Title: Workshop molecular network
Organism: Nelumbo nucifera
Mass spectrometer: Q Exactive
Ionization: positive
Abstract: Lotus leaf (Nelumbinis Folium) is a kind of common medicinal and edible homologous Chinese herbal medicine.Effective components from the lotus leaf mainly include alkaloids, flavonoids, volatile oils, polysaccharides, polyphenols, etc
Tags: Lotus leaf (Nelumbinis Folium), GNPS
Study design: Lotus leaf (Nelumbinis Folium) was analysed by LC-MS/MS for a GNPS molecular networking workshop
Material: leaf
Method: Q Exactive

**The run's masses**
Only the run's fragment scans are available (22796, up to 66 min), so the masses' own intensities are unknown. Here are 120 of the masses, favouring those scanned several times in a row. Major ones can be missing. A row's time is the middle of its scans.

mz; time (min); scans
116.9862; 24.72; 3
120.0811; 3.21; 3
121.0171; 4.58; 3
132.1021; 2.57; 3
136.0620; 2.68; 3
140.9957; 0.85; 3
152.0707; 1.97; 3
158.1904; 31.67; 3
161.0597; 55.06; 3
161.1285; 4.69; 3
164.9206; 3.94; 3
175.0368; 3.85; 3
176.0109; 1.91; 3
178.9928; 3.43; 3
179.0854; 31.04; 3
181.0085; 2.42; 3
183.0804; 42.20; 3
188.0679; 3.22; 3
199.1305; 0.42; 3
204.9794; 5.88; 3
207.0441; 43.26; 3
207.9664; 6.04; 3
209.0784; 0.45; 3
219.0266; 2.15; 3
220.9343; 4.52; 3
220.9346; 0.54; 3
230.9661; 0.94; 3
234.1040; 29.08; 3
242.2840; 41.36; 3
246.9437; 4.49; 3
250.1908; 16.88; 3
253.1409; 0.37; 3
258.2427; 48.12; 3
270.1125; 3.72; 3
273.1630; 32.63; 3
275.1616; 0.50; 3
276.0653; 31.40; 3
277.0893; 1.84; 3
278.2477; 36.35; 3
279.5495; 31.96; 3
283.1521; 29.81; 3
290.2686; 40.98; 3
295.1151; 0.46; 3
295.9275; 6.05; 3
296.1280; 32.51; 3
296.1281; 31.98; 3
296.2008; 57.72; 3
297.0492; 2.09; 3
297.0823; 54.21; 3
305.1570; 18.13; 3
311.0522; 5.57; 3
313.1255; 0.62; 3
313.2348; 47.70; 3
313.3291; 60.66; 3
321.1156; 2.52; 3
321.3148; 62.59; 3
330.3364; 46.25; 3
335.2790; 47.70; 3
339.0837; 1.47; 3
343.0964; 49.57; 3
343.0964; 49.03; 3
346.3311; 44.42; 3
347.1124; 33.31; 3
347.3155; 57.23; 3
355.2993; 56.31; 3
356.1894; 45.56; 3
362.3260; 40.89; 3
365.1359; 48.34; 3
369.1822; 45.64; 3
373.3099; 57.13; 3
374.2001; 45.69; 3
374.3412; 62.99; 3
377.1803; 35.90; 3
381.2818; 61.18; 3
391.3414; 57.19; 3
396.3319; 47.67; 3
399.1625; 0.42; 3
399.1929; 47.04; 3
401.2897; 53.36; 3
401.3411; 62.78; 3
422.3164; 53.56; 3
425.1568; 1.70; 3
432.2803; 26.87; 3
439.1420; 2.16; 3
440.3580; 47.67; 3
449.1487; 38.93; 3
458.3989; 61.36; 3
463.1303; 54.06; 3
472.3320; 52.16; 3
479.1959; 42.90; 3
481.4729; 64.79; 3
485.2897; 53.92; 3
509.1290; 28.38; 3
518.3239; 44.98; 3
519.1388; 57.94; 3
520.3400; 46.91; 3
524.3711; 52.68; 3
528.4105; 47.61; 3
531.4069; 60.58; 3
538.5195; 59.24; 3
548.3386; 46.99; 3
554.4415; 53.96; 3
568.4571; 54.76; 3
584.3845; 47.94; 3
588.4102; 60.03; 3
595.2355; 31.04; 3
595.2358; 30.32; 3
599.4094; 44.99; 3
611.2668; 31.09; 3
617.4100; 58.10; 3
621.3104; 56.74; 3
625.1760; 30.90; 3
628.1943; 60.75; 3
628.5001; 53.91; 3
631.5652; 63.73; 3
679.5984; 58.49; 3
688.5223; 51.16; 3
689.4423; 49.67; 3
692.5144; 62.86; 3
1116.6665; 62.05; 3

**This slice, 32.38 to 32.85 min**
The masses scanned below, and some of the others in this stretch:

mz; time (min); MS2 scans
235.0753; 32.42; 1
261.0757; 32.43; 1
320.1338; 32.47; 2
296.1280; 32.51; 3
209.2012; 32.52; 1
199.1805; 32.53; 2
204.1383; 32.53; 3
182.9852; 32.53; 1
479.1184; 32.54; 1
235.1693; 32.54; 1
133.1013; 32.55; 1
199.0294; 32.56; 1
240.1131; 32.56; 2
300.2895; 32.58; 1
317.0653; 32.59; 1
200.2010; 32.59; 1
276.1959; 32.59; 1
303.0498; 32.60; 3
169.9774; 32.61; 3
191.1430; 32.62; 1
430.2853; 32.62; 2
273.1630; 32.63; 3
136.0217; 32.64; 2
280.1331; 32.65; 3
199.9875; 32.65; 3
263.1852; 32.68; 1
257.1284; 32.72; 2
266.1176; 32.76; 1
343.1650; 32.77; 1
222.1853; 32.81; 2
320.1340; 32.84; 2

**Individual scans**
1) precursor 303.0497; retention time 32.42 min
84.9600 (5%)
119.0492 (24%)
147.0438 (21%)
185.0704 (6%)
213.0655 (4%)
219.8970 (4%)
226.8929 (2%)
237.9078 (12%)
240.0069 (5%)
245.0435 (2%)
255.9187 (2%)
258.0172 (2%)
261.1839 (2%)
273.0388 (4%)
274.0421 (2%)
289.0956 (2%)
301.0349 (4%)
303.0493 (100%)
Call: Composition C15H11O7+; not identified further.
Annotated peaks:
  m/z 303.0493 C15H11O7+ (precursor)
  m/z 273.0388 C14H9O6+
  m/z 147.0438 C9H7O2+
  m/z 119.0492 C8H7O+

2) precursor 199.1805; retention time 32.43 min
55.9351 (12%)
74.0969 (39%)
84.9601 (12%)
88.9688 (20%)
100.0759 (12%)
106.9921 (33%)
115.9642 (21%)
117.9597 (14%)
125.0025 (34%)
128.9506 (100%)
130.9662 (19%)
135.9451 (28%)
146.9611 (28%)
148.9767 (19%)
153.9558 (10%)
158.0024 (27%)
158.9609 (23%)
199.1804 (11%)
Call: Best ion formula, uncertain: C11H23N2O+. The call may need more than this one scan. Some main peaks are unassigned, so the spectrum may be mixed.

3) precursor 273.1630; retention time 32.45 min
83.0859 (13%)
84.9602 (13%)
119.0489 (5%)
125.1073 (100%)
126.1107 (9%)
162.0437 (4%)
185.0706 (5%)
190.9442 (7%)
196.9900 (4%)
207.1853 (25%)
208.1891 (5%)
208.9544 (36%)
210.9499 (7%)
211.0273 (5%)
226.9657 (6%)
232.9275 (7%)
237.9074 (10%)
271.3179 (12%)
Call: [M+H]+ of C13H24N2O2S; a weak lead is (cyclohexylamino)-cyclohexyliminomethanesulfinic acid, O=S(O)C(=NC1CCCCC1)NC1CCCCC1 or something close to it.
Chance of each structure for C13H24N2O2S [M+H]+:
  (cyclohexylamino)-cyclohexyliminomethanesulfinic acid, O=S(O)C(=NC1CCCCC1)NC1CCCCC1, p=0.29
  other, p=0.71
Annotated peaks:
  m/z 207.1853 C13H23N2+
  m/z 125.1073 C7H13N2+
  m/z 119.0489 C8H7O+
  m/z 83.0859 C6H11+

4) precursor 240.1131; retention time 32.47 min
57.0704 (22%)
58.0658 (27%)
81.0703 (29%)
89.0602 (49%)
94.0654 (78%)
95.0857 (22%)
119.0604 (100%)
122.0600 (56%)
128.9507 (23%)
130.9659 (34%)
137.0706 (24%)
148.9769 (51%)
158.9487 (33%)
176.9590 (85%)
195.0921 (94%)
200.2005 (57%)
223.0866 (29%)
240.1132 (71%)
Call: Ion C14H14N3O+, likely [M+H]+ of C14H13N3O; structure open.

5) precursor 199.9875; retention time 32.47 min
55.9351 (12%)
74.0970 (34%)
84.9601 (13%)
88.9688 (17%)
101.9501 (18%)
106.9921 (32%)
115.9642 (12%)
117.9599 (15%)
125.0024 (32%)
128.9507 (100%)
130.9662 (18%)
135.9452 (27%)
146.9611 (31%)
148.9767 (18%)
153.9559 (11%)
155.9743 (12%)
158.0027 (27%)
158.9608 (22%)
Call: Likely inorganic or metal-containing ion.

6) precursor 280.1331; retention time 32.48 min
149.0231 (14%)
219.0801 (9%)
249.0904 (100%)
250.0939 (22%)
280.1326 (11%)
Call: Composition C18H18NO2+; not identified further.
Annotated peaks:
  m/z 280.1326 C18H18NO2+ (precursor)
  m/z 249.0904 C17H13O2+
  m/z 219.0801 C16H11O+

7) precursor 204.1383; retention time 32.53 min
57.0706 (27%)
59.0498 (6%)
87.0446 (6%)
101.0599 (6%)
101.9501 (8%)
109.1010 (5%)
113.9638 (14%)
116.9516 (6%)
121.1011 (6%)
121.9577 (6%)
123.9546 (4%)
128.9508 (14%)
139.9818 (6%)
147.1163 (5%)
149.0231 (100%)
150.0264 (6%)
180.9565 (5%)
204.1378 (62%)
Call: Best ion formula, uncertain: C13H18NO+. The call may need more than this one scan. Some main peaks are unassigned, so the spectrum may be mixed.

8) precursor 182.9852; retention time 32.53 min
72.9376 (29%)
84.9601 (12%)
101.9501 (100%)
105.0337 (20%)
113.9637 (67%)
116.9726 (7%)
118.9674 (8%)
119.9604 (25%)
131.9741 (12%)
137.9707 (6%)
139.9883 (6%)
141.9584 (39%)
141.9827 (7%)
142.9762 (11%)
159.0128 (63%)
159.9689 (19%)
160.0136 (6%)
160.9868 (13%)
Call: Likely inorganic or metal-containing ion.

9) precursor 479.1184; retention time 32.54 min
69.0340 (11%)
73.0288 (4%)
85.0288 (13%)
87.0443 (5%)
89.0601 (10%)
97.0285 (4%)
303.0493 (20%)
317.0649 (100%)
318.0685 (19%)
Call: Composition C22H23O12+; not identified further.

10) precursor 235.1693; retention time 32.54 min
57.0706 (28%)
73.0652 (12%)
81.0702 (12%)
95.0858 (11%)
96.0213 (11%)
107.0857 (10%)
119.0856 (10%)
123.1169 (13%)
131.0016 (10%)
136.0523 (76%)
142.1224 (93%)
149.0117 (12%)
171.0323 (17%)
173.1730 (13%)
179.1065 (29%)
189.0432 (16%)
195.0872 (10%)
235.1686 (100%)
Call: Ion C15H23O2+, likely [M+H]+ of C15H22O2; structure open.
Annotated peaks:
  m/z 235.1686 C15H23O2+ (precursor)
  m/z 179.1065 C11H15O2+
  m/z 136.0523 C8H8O2+•
  m/z 123.1169 C9H15+
  m/z 119.0856 C9H11+
  m/z 107.0857 C8H11+
  m/z 96.0213 C5H4O2+•
  m/z 95.0858 C7H11+
  m/z 81.0702 C6H9+
  m/z 73.0652 C4H9O+
  m/z 57.0706 C4H9+

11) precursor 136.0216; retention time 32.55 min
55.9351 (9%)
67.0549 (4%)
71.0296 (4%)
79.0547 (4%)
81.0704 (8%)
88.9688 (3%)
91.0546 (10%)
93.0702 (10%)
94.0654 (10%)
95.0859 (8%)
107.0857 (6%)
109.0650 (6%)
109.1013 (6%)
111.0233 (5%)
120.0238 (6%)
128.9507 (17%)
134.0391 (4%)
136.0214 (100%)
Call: No confident formula. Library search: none.

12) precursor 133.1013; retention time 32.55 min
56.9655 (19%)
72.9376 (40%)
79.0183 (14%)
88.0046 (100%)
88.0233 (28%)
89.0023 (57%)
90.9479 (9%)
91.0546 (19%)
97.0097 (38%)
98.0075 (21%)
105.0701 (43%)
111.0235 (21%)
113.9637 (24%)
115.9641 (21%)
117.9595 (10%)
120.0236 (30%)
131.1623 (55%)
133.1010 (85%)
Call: Best ion formula, uncertain: C10H13+. May be an in-source fragment. Some main peaks are unassigned, so the spectrum may be mixed.

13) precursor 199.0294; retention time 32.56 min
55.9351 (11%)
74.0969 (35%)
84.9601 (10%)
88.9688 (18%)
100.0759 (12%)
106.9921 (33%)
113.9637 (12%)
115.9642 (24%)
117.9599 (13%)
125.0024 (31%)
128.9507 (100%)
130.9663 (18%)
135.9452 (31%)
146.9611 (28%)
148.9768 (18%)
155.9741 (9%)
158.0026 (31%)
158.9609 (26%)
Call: Losses from the precursor: C5H8 to 130.9663. No confident formula. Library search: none.

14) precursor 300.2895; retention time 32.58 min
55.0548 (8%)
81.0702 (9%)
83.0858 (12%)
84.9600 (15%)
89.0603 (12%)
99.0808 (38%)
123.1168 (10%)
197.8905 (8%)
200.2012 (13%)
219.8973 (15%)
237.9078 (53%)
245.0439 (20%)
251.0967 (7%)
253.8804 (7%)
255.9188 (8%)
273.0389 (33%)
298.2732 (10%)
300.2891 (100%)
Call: Best ion formula, uncertain: C18H38NO2+.

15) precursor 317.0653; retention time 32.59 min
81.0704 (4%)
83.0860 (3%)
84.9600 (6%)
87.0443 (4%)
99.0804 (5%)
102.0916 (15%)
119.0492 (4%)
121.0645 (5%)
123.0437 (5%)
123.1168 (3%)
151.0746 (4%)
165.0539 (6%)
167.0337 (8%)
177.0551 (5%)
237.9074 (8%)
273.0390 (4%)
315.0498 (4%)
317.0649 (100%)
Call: Best ion formula, uncertain: C16H13O7+.

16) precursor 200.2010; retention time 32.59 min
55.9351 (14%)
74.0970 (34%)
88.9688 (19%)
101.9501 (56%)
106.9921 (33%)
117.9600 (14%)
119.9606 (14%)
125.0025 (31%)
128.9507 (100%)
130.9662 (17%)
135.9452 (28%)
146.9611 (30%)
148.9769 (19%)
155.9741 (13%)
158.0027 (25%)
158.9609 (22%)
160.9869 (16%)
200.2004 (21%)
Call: Ion C12H26NO+, likely [M+H]+ of C12H25NO; structure open. Some main peaks are unassigned, so the spectrum may be mixed.

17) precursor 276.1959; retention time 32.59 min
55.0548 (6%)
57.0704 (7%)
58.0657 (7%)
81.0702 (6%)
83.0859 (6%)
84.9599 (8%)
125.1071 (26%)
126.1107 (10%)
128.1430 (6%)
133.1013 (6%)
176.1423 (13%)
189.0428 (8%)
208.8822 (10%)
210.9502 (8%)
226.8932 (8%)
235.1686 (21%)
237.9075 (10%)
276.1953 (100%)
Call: Best ion formula, uncertain: C17H26NO2+.

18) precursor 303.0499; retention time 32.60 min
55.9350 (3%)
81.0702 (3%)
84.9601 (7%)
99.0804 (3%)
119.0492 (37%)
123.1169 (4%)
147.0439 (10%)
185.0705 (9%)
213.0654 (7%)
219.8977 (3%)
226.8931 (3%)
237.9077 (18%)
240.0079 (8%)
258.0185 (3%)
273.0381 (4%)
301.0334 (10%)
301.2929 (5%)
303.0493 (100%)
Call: Composition C15H11O7+; not identified further. May be an in-source fragment.

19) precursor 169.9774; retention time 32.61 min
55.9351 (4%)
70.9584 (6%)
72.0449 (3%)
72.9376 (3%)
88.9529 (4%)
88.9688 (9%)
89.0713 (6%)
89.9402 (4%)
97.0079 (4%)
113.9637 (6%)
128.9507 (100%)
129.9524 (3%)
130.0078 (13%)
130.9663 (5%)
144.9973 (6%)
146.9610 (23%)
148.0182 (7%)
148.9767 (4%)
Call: Likely inorganic or metal-containing ion.

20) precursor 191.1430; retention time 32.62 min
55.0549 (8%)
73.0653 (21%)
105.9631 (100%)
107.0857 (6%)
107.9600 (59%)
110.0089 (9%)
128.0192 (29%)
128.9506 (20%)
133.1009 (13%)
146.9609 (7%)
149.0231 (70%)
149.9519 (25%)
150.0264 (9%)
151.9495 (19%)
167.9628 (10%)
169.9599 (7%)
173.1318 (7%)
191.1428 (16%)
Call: Best ion formula, uncertain: C13H19O+. Some main peaks are unassigned, so the spectrum may be mixed.

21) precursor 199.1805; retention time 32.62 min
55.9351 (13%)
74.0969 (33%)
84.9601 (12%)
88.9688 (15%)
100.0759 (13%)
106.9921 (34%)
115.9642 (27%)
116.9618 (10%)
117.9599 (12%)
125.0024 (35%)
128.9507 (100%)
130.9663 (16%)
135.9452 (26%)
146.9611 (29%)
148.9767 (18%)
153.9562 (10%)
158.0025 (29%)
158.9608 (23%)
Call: Best ion formula, uncertain: C11H23N2O+. The call may need more than this one scan. Some main peaks are unassigned, so the spectrum may be mixed.

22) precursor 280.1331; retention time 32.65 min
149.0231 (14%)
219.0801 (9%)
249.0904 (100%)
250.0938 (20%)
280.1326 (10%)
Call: Composition C18H18NO2+; not identified further.
Annotated peaks:
  m/z 280.1326 C18H18NO2+ (precursor)
  m/z 249.0904 C17H13O2+
  m/z 219.0801 C16H11O+

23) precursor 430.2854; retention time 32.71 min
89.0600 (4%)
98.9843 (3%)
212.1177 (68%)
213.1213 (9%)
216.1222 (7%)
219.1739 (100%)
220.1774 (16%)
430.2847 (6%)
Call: Best ion formula, uncertain: C28H36N3O+.
Chance of each structure for C28H35N3O [M+H]+:
  CC(C)(C)c1cc(CNC(=Nc2ccccc2)Nc2ccccc2)cc(C(C)(C)C)c1O (in silico), p=0.13
  other, p=0.87
Annotated peaks:
  m/z 430.2847 C28H36N3O+ (precursor)
  m/z 219.1739 C15H23O+
  m/z 212.1177 C13H14N3+

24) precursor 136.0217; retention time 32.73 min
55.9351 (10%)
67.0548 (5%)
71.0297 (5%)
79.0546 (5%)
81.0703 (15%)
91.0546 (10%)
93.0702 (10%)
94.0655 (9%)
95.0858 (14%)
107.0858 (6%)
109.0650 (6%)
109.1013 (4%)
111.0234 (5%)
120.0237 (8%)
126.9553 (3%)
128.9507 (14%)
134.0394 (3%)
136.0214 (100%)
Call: No confident formula. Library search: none.

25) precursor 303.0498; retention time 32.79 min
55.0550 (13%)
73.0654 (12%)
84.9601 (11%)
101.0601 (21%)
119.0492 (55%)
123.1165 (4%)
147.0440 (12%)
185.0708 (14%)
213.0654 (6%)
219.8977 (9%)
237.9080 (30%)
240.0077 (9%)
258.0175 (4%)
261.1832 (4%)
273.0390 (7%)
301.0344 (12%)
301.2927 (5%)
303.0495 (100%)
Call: Composition C15H11O7+; not identified further.

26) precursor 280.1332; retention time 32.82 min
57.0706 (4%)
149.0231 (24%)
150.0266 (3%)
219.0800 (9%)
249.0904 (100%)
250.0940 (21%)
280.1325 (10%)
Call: Composition C18H18NO2+; not identified further. Likely class: Aporphines.
Annotated peaks:
  m/z 280.1325 C18H18NO2+ (precursor)
  m/z 249.0904 C17H13O2+
  m/z 219.0800 C16H11O+
  m/z 57.0706 C4H9+

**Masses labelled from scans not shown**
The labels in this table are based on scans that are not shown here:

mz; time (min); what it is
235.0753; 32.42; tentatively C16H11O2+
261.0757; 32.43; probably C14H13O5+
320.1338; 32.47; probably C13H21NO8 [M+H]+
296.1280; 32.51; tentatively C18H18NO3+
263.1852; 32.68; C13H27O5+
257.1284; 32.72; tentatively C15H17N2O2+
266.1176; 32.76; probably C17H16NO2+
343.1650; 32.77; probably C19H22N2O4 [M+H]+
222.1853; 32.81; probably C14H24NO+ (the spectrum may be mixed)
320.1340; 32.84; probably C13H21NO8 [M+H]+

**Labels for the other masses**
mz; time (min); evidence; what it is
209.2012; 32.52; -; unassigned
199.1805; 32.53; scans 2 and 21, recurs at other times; tentatively C11H23N2O+ (the spectrum may be mixed) (perhaps background, or a peak's tail)
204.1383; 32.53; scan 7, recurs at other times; tentatively C13H18NO+ (the spectrum may be mixed) (perhaps background, or a peak's tail)
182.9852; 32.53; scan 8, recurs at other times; probably an inorganic or metal-containing ion (perhaps background, or a peak's tail)
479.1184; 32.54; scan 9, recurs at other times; probably C22H23O12+ (perhaps background, or a peak's tail)
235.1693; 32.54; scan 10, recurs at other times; probably C15H22O2 [M+H]+ (perhaps background, or a peak's tail)
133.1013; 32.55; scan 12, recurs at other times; tentatively C10H13+ (the spectrum may be mixed) (perhaps background, or a peak's tail)
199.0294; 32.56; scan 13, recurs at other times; unassigned (perhaps background, or a peak's tail)
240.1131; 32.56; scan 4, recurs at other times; probably C14H13N3O [M+H]+ (perhaps background, or a peak's tail)
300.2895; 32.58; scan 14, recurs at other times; tentatively C18H38NO2+ (perhaps background, or a peak's tail)
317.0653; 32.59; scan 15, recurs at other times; tentatively C16H13O7+ (perhaps background, or a peak's tail)
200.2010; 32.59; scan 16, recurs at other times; probably C12H25NO [M+H]+ (the spectrum may be mixed) (perhaps background, or a peak's tail)
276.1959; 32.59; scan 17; tentatively C17H26NO2+
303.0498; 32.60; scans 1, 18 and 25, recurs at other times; C15H11O7+ (perhaps background, or a peak's tail)
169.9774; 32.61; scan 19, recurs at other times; probably an inorganic or metal-containing ion (perhaps background, or a peak's tail)
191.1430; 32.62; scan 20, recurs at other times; tentatively C13H19O+ (the spectrum may be mixed) (perhaps background, or a peak's tail)
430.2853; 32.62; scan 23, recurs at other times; tentatively C28H36N3O+ (perhaps background, or a peak's tail)
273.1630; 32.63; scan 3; tentatively (cyclohexylamino)-cyclohexyliminomethanesulfinic acid or an isomer, C13H24N2O2S [M+H]+
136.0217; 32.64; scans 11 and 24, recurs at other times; unassigned (perhaps background, or a peak's tail)
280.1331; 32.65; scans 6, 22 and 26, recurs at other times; C18H18NO2+ (perhaps background, or a peak's tail)
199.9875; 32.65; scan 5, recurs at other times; probably an inorganic or metal-containing ion (perhaps background, or a peak's tail)